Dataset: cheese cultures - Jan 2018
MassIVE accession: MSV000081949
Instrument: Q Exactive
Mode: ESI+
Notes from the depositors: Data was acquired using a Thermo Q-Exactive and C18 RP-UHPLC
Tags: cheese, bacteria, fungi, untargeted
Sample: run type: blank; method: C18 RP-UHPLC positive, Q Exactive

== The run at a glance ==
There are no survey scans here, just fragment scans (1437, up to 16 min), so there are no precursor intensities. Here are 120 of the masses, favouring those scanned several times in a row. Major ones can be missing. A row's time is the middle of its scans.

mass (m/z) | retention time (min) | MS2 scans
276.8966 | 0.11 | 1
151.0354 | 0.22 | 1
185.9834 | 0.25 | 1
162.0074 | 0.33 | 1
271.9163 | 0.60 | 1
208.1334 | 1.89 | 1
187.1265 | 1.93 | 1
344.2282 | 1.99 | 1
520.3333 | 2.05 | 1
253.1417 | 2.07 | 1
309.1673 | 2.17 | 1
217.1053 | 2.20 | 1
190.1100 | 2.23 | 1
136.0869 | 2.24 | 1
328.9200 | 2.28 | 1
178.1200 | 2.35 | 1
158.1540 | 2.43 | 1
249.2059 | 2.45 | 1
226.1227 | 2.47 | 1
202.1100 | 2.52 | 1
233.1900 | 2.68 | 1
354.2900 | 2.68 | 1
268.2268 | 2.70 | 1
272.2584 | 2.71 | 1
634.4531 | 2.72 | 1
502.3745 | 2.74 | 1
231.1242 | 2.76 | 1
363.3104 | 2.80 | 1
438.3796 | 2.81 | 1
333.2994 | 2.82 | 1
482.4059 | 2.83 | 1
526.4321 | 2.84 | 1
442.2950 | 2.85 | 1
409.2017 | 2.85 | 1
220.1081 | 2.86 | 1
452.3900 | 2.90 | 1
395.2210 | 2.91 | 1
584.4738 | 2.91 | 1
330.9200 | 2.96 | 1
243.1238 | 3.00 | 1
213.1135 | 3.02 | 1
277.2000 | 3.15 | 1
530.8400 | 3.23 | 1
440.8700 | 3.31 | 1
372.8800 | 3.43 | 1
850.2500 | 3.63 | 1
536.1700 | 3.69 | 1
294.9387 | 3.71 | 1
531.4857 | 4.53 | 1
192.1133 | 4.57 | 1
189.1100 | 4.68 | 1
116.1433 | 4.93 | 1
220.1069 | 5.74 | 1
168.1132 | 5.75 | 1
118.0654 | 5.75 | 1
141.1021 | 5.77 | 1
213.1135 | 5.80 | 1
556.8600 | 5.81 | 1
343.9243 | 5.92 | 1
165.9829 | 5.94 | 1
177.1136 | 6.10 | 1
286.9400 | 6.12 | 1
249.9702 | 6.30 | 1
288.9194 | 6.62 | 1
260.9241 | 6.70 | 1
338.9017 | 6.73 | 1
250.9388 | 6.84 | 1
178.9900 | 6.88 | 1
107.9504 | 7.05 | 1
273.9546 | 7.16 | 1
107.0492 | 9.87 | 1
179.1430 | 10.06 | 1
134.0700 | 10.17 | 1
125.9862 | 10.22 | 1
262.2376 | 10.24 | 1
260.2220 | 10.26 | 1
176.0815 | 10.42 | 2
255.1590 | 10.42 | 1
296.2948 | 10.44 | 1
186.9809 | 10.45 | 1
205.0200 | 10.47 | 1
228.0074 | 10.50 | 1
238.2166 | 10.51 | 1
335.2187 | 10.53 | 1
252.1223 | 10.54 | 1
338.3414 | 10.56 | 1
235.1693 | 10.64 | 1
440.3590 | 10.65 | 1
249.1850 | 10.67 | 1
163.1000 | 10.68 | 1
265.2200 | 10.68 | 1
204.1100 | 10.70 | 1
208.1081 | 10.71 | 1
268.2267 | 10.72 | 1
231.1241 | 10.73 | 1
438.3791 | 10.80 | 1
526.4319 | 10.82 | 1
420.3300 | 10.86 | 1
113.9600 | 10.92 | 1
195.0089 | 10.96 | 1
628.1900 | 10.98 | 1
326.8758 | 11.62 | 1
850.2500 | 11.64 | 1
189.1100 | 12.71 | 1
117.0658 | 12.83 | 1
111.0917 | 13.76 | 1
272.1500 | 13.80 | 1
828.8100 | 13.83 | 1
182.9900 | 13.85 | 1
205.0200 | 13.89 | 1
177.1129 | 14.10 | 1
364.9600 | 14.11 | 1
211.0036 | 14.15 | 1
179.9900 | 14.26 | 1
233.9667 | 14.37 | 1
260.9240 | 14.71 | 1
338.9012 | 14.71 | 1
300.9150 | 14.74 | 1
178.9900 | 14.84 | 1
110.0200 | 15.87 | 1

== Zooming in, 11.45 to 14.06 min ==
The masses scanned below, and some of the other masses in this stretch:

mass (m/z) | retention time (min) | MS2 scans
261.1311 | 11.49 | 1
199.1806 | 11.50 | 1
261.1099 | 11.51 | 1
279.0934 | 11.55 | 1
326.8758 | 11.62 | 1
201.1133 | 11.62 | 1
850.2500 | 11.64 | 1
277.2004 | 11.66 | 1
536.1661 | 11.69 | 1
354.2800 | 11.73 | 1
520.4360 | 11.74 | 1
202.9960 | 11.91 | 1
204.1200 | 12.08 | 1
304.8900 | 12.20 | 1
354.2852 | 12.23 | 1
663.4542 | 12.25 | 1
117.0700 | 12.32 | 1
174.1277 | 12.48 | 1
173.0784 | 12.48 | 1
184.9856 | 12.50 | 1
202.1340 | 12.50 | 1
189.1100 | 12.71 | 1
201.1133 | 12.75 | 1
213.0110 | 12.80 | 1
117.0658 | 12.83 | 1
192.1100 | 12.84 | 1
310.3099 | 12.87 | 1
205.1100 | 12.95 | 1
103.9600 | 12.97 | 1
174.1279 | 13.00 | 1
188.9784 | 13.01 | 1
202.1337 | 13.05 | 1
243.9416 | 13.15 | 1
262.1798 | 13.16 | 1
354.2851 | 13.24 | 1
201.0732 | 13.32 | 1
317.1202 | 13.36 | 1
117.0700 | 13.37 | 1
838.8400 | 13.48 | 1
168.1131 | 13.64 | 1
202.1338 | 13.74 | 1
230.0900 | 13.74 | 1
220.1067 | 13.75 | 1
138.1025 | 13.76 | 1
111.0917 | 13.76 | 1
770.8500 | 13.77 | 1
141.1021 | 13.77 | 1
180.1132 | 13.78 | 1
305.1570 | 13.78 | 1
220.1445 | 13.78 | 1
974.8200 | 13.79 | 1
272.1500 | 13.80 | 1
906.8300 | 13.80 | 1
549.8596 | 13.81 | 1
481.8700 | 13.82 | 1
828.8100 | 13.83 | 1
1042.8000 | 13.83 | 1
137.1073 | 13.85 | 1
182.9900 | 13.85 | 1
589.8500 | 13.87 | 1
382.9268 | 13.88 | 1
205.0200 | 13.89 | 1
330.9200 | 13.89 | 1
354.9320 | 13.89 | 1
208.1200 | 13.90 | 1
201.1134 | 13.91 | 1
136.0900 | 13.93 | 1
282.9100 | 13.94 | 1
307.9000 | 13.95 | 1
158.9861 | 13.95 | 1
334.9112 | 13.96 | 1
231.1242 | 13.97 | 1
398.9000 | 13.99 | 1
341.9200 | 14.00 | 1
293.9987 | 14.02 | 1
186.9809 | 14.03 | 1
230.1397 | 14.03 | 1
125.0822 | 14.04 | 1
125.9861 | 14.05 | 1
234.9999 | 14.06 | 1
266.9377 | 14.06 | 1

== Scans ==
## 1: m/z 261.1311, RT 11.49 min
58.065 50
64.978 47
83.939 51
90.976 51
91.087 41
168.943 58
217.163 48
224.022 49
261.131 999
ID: Best ion formula, uncertain: C10H22NaO6+. This ion alone may not settle the call.

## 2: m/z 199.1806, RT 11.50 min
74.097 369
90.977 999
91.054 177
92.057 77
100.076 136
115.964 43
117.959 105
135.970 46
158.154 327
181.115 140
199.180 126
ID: Best ion formula, uncertain: C11H23N2O+. Much of the strong signal is not assigned to this ion.

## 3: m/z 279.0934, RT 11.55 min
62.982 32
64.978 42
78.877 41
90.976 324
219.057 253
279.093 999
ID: Best ion formula, uncertain: C18H16OP+. The call may need more than this one scan.

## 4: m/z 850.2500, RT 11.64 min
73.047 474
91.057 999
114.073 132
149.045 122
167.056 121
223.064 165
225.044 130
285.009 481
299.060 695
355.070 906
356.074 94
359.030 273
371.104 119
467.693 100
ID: Likely siloxane background ion.

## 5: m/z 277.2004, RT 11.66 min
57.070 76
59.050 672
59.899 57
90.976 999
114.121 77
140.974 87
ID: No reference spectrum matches. Formula: undetermined.

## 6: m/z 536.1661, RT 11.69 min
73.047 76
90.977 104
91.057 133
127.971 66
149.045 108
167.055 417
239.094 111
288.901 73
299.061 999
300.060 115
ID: Likely siloxane background ion.

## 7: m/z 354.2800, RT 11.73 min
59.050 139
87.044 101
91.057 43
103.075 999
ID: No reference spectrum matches. Formula: undetermined.

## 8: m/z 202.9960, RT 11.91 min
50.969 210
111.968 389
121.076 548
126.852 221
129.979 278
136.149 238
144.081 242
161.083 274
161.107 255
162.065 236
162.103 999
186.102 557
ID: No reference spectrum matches. Formula: undetermined.

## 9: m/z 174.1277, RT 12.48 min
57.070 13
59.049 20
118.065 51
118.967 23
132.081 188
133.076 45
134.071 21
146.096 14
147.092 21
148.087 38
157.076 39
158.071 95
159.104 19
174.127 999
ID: Ion C12H16N+, likely [M+H]+ of C12H15N; structure open.

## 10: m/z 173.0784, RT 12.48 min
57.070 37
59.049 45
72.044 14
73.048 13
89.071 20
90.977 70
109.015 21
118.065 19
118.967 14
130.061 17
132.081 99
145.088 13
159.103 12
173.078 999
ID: Best ion formula, uncertain: C6H14NaO4+.

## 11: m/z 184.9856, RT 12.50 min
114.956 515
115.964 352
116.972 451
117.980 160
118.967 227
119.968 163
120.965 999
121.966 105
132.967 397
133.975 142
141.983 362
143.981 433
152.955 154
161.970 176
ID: Likely inorganic or metal-containing ion.

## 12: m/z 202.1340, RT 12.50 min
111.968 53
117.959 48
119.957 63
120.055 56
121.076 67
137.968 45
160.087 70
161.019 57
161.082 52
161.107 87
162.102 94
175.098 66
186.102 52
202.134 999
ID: Ion formula C12H16N3+; adduct and structure open. This scan alone may not settle the call.
Peak assignments: 120.055: C6H6N3+; 121.076: C7H9N2+; 160.087: C9H10N3+; 161.107: C10H13N2+; 162.102: C9H12N3+; 186.102: C11H12N3+; 202.134: C12H16N3+ precursor

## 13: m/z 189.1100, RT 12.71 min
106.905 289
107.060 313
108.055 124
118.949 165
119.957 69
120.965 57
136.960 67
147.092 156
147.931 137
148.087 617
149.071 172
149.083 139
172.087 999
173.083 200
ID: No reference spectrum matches. Formula: undetermined.

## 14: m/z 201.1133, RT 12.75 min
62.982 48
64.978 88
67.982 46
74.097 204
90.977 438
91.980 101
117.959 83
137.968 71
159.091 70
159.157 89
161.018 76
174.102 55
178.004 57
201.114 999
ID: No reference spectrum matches. Formula: undetermined. Precursor loses HCN to 174.102.

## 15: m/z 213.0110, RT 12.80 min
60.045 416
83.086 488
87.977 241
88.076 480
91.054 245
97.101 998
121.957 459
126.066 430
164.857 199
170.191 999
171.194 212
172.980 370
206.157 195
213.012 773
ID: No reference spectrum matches. Formula: undetermined.

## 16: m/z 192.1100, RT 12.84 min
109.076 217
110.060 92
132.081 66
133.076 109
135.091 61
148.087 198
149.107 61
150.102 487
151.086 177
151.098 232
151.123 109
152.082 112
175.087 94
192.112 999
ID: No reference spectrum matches. Formula: undetermined.

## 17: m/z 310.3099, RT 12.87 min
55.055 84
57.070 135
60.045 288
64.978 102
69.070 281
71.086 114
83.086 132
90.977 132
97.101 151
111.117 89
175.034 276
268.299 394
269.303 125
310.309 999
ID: Ion C20H40NO+, likely [M+H]+ of C20H39NO; structure open.
Possible structures for C20H39NO [M+H]+ (probability): N-[(Z)-octadec-9-enyl]acetamide, CCCCCCCCC=CCCCCCCCCNC(C)=O 0.34; other 0.66
Peak assignments: 55.055: C4H7+; 57.070: C4H9+; 60.045: C2H6NO+; 69.070: C5H9+; 71.086: C5H11+; 83.086: C6H11+; 97.101: C7H13+; 111.117: C8H15+; 268.299: C18H38N+; 310.309: C20H40NO+ precursor

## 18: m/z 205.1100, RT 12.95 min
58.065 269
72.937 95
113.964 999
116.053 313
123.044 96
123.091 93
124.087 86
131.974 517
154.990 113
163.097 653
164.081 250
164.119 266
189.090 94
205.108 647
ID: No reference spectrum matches. Formula: undetermined.

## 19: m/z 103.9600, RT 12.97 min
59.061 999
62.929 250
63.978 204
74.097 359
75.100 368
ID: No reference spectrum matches. Formula: undetermined.

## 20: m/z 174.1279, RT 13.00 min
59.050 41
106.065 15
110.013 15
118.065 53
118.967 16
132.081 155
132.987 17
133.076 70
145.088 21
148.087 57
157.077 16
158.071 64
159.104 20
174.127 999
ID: Ion C12H16N+, likely [M+H]+ of C12H15N; structure open.

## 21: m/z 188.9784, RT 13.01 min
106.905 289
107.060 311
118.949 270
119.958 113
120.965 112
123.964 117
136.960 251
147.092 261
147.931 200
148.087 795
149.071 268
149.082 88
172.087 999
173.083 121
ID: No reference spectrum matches. Formula: undetermined.

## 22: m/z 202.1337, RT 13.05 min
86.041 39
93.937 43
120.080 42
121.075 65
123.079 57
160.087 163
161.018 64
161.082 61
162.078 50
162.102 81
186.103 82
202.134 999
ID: Ion formula C12H16N3+; adduct and structure open.
Possible structures for C12H17N3O [M+H-H2O]+ (probability): Cimaterol, CC(C)NCC(O)c1ccc(N)c(C#N)c1 0.28; other 0.72
Peak assignments: 121.075: C7H9N2+; 123.079: C6H9N3+•; 160.087: C9H10N3+; 162.102: C9H12N3+; 186.103: C11H12N3+; 202.134: C12H16N3+ precursor

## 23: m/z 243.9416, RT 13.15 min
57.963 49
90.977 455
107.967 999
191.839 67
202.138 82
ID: Likely inorganic or metal-containing ion.

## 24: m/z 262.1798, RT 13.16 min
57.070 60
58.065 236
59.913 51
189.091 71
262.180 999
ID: Ion formula C16H24NO2+; adduct and structure open.
Peak assignments: 57.070: C4H9+; 58.065: C3H8N+; 189.091: C12H13O2+; 262.180: C16H24NO2+ precursor

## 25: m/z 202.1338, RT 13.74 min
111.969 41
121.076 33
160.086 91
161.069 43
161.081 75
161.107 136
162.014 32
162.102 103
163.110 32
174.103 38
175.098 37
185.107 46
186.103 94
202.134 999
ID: Best ion formula, uncertain: C12H16N3+.
Peak assignments: 121.076: C7H9N2+; 160.086: C9H10N3+; 161.107: C10H13N2+; 162.102: C9H12N3+; 163.110: C9H13N3+•; 174.103: C10H12N3+; 185.107: C12H13N2+; 186.103: C11H12N3+; 202.134: C12H16N3+ precursor

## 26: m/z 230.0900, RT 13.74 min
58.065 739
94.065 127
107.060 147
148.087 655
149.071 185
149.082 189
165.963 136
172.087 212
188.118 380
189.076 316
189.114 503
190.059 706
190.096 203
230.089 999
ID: Ion formula C10H13N3NaO2+; adduct and structure open. This ion alone may not settle the call.
Peak assignments: 58.065: C3H8N+; 94.065: C6H8N+; 107.060: C6H7N2+; 148.087: C8H10N3+; 149.071: C8H9N2O+; 172.087: C10H10N3+; 189.076: C9H12NNaO2+•; 190.059: C7H9N3NaO2+; 190.096: C10H12N3O+; 230.089: C10H13N3NaO2+ precursor

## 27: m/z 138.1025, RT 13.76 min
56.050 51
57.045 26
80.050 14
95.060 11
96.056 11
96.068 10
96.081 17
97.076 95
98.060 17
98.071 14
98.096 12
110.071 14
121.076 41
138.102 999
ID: Ion formula C7H12N3+; adduct and structure open.
Peak assignments: 56.050: C3H6N+; 57.045: C2H5N2+; 80.050: C5H6N+; 95.060: C5H7N2+; 96.056: C4H6N3+; 96.081: C6H10N+; 97.076: C5H9N2+; 98.071: C4H8N3+; 98.096: C6H12N+; 110.071: C5H8N3+; 121.076: C7H9N2+; 138.102: C7H12N3+ precursor

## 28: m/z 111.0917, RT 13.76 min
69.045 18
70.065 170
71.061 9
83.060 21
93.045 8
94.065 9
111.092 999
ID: Ion formula C6H11N2+; adduct and structure open.
Peak assignments: 69.045: C3H5N2+; 70.065: C4H8N+; 71.061: C3H7N2+; 83.060: C4H7N2+; 94.065: C6H8N+; 111.092: C6H11N2+ precursor

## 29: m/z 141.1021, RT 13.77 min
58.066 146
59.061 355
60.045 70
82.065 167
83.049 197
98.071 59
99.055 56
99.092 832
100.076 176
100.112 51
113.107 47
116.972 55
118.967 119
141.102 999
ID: Ion formula C7H13N2O+; adduct and structure open.
Peak assignments: 58.066: C3H8N+; 59.061: C2H7N2+; 60.045: C2H6NO+; 82.065: C5H8N+; 83.049: C5H7O+; 99.055: C4H7N2O+; 99.092: C5H11N2+; 100.076: C5H10NO+; 113.107: C6H13N2+; 141.102: C7H13N2O+ precursor

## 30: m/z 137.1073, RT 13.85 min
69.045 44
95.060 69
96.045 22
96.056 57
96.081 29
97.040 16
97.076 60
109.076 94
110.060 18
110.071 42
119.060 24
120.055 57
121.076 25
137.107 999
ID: Ion formula C8H13N2+; adduct and structure open.
Peak assignments: 69.045: C3H5N2+; 95.060: C5H7N2+; 96.081: C6H10N+; 97.076: C5H9N2+; 109.076: C6H9N2+; 121.076: C7H9N2+; 137.107: C8H13N2+ precursor

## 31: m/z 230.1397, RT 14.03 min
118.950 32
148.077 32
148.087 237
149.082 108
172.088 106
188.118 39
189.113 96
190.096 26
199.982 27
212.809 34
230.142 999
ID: Ion formula C12H16N5+; adduct and structure open.
Peak assignments: 148.087: C8H10N3+; 149.082: C7H9N4+; 172.088: C10H10N3+; 188.118: C11H14N3+; 189.113: C10H13N4+; 230.142: C12H16N5+ precursor

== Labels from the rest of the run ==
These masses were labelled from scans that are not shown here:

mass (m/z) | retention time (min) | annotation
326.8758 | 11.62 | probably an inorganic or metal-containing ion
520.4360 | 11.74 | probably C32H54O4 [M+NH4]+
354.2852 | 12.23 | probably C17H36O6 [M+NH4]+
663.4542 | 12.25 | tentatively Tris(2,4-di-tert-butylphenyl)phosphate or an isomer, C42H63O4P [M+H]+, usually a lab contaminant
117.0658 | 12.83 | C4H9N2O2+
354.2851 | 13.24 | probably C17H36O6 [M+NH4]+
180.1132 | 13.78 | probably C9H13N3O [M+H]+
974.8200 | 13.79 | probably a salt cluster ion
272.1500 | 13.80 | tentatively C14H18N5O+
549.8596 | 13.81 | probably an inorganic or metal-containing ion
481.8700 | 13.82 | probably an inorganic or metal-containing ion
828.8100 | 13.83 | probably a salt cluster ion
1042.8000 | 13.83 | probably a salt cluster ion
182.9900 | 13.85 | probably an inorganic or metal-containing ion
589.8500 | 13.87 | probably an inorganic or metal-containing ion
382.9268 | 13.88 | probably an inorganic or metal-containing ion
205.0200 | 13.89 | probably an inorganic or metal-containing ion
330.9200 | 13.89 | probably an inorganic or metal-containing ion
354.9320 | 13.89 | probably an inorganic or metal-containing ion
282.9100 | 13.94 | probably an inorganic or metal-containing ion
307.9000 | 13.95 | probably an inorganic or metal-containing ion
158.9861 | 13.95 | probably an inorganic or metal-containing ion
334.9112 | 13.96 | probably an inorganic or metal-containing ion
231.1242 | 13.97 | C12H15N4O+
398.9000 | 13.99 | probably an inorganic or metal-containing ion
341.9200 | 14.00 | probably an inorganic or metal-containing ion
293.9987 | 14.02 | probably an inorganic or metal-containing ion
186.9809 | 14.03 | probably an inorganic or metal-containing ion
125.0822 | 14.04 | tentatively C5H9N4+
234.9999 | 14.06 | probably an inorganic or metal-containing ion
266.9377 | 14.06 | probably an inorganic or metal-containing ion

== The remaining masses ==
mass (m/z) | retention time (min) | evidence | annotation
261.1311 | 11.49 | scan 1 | tentatively C10H22NaO6+
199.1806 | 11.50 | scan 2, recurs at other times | tentatively C11H23N2O+ (the spectrum may be mixed) (perhaps background, or a peak's tail)
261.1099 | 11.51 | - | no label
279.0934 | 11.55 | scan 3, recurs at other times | tentatively C18H16OP+ (perhaps background, or a peak's tail)
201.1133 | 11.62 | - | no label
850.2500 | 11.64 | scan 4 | probably a siloxane background ion
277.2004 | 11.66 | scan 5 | no label
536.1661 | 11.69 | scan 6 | probably a siloxane background ion
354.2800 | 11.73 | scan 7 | no label
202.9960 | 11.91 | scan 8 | no label
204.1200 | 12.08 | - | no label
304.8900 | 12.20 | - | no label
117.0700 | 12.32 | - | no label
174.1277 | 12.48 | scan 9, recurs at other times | probably C12H15N [M+H]+ (perhaps background, or a peak's tail)
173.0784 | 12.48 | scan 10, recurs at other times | tentatively C6H14NaO4+ (perhaps background, or a peak's tail)
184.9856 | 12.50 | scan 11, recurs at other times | probably an inorganic or metal-containing ion (perhaps background, or a peak's tail)
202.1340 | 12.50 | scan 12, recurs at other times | probably C12H16N3+ (perhaps background, or a peak's tail)
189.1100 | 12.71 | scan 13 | no label
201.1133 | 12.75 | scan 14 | no label
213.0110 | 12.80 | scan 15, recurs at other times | no label (perhaps background, or a peak's tail)
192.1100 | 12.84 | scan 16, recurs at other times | no label (perhaps background, or a peak's tail)
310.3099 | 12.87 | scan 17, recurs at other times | probably C20H39NO [M+H]+ (perhaps background, or a peak's tail)
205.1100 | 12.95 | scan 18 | no label
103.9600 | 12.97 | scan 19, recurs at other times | no label (perhaps background, or a peak's tail)
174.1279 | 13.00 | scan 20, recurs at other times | probably C12H15N [M+H]+ (perhaps background, or a peak's tail)
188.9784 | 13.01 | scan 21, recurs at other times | no label (perhaps background, or a peak's tail)
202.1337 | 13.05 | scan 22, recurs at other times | C12H16N3+ (perhaps background, or a peak's tail)
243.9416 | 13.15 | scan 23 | probably an inorganic or metal-containing ion
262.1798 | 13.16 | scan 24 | C16H24NO2+
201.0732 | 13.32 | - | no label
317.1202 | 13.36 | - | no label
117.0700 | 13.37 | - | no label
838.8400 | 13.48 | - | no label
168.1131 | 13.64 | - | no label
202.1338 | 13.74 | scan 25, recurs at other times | tentatively C12H16N3+ (perhaps background, or a peak's tail)
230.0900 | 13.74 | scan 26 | probably C10H13N3NaO2+
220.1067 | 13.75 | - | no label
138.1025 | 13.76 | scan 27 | C7H12N3+
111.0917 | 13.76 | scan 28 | C6H11N2+
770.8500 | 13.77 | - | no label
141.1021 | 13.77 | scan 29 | C7H13N2O+
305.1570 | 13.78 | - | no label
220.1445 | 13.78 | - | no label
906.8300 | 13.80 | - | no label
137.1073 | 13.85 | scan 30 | C8H13N2+
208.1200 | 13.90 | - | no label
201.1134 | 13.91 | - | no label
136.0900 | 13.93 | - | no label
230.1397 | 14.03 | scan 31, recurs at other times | C12H16N5+ (perhaps background, or a peak's tail)
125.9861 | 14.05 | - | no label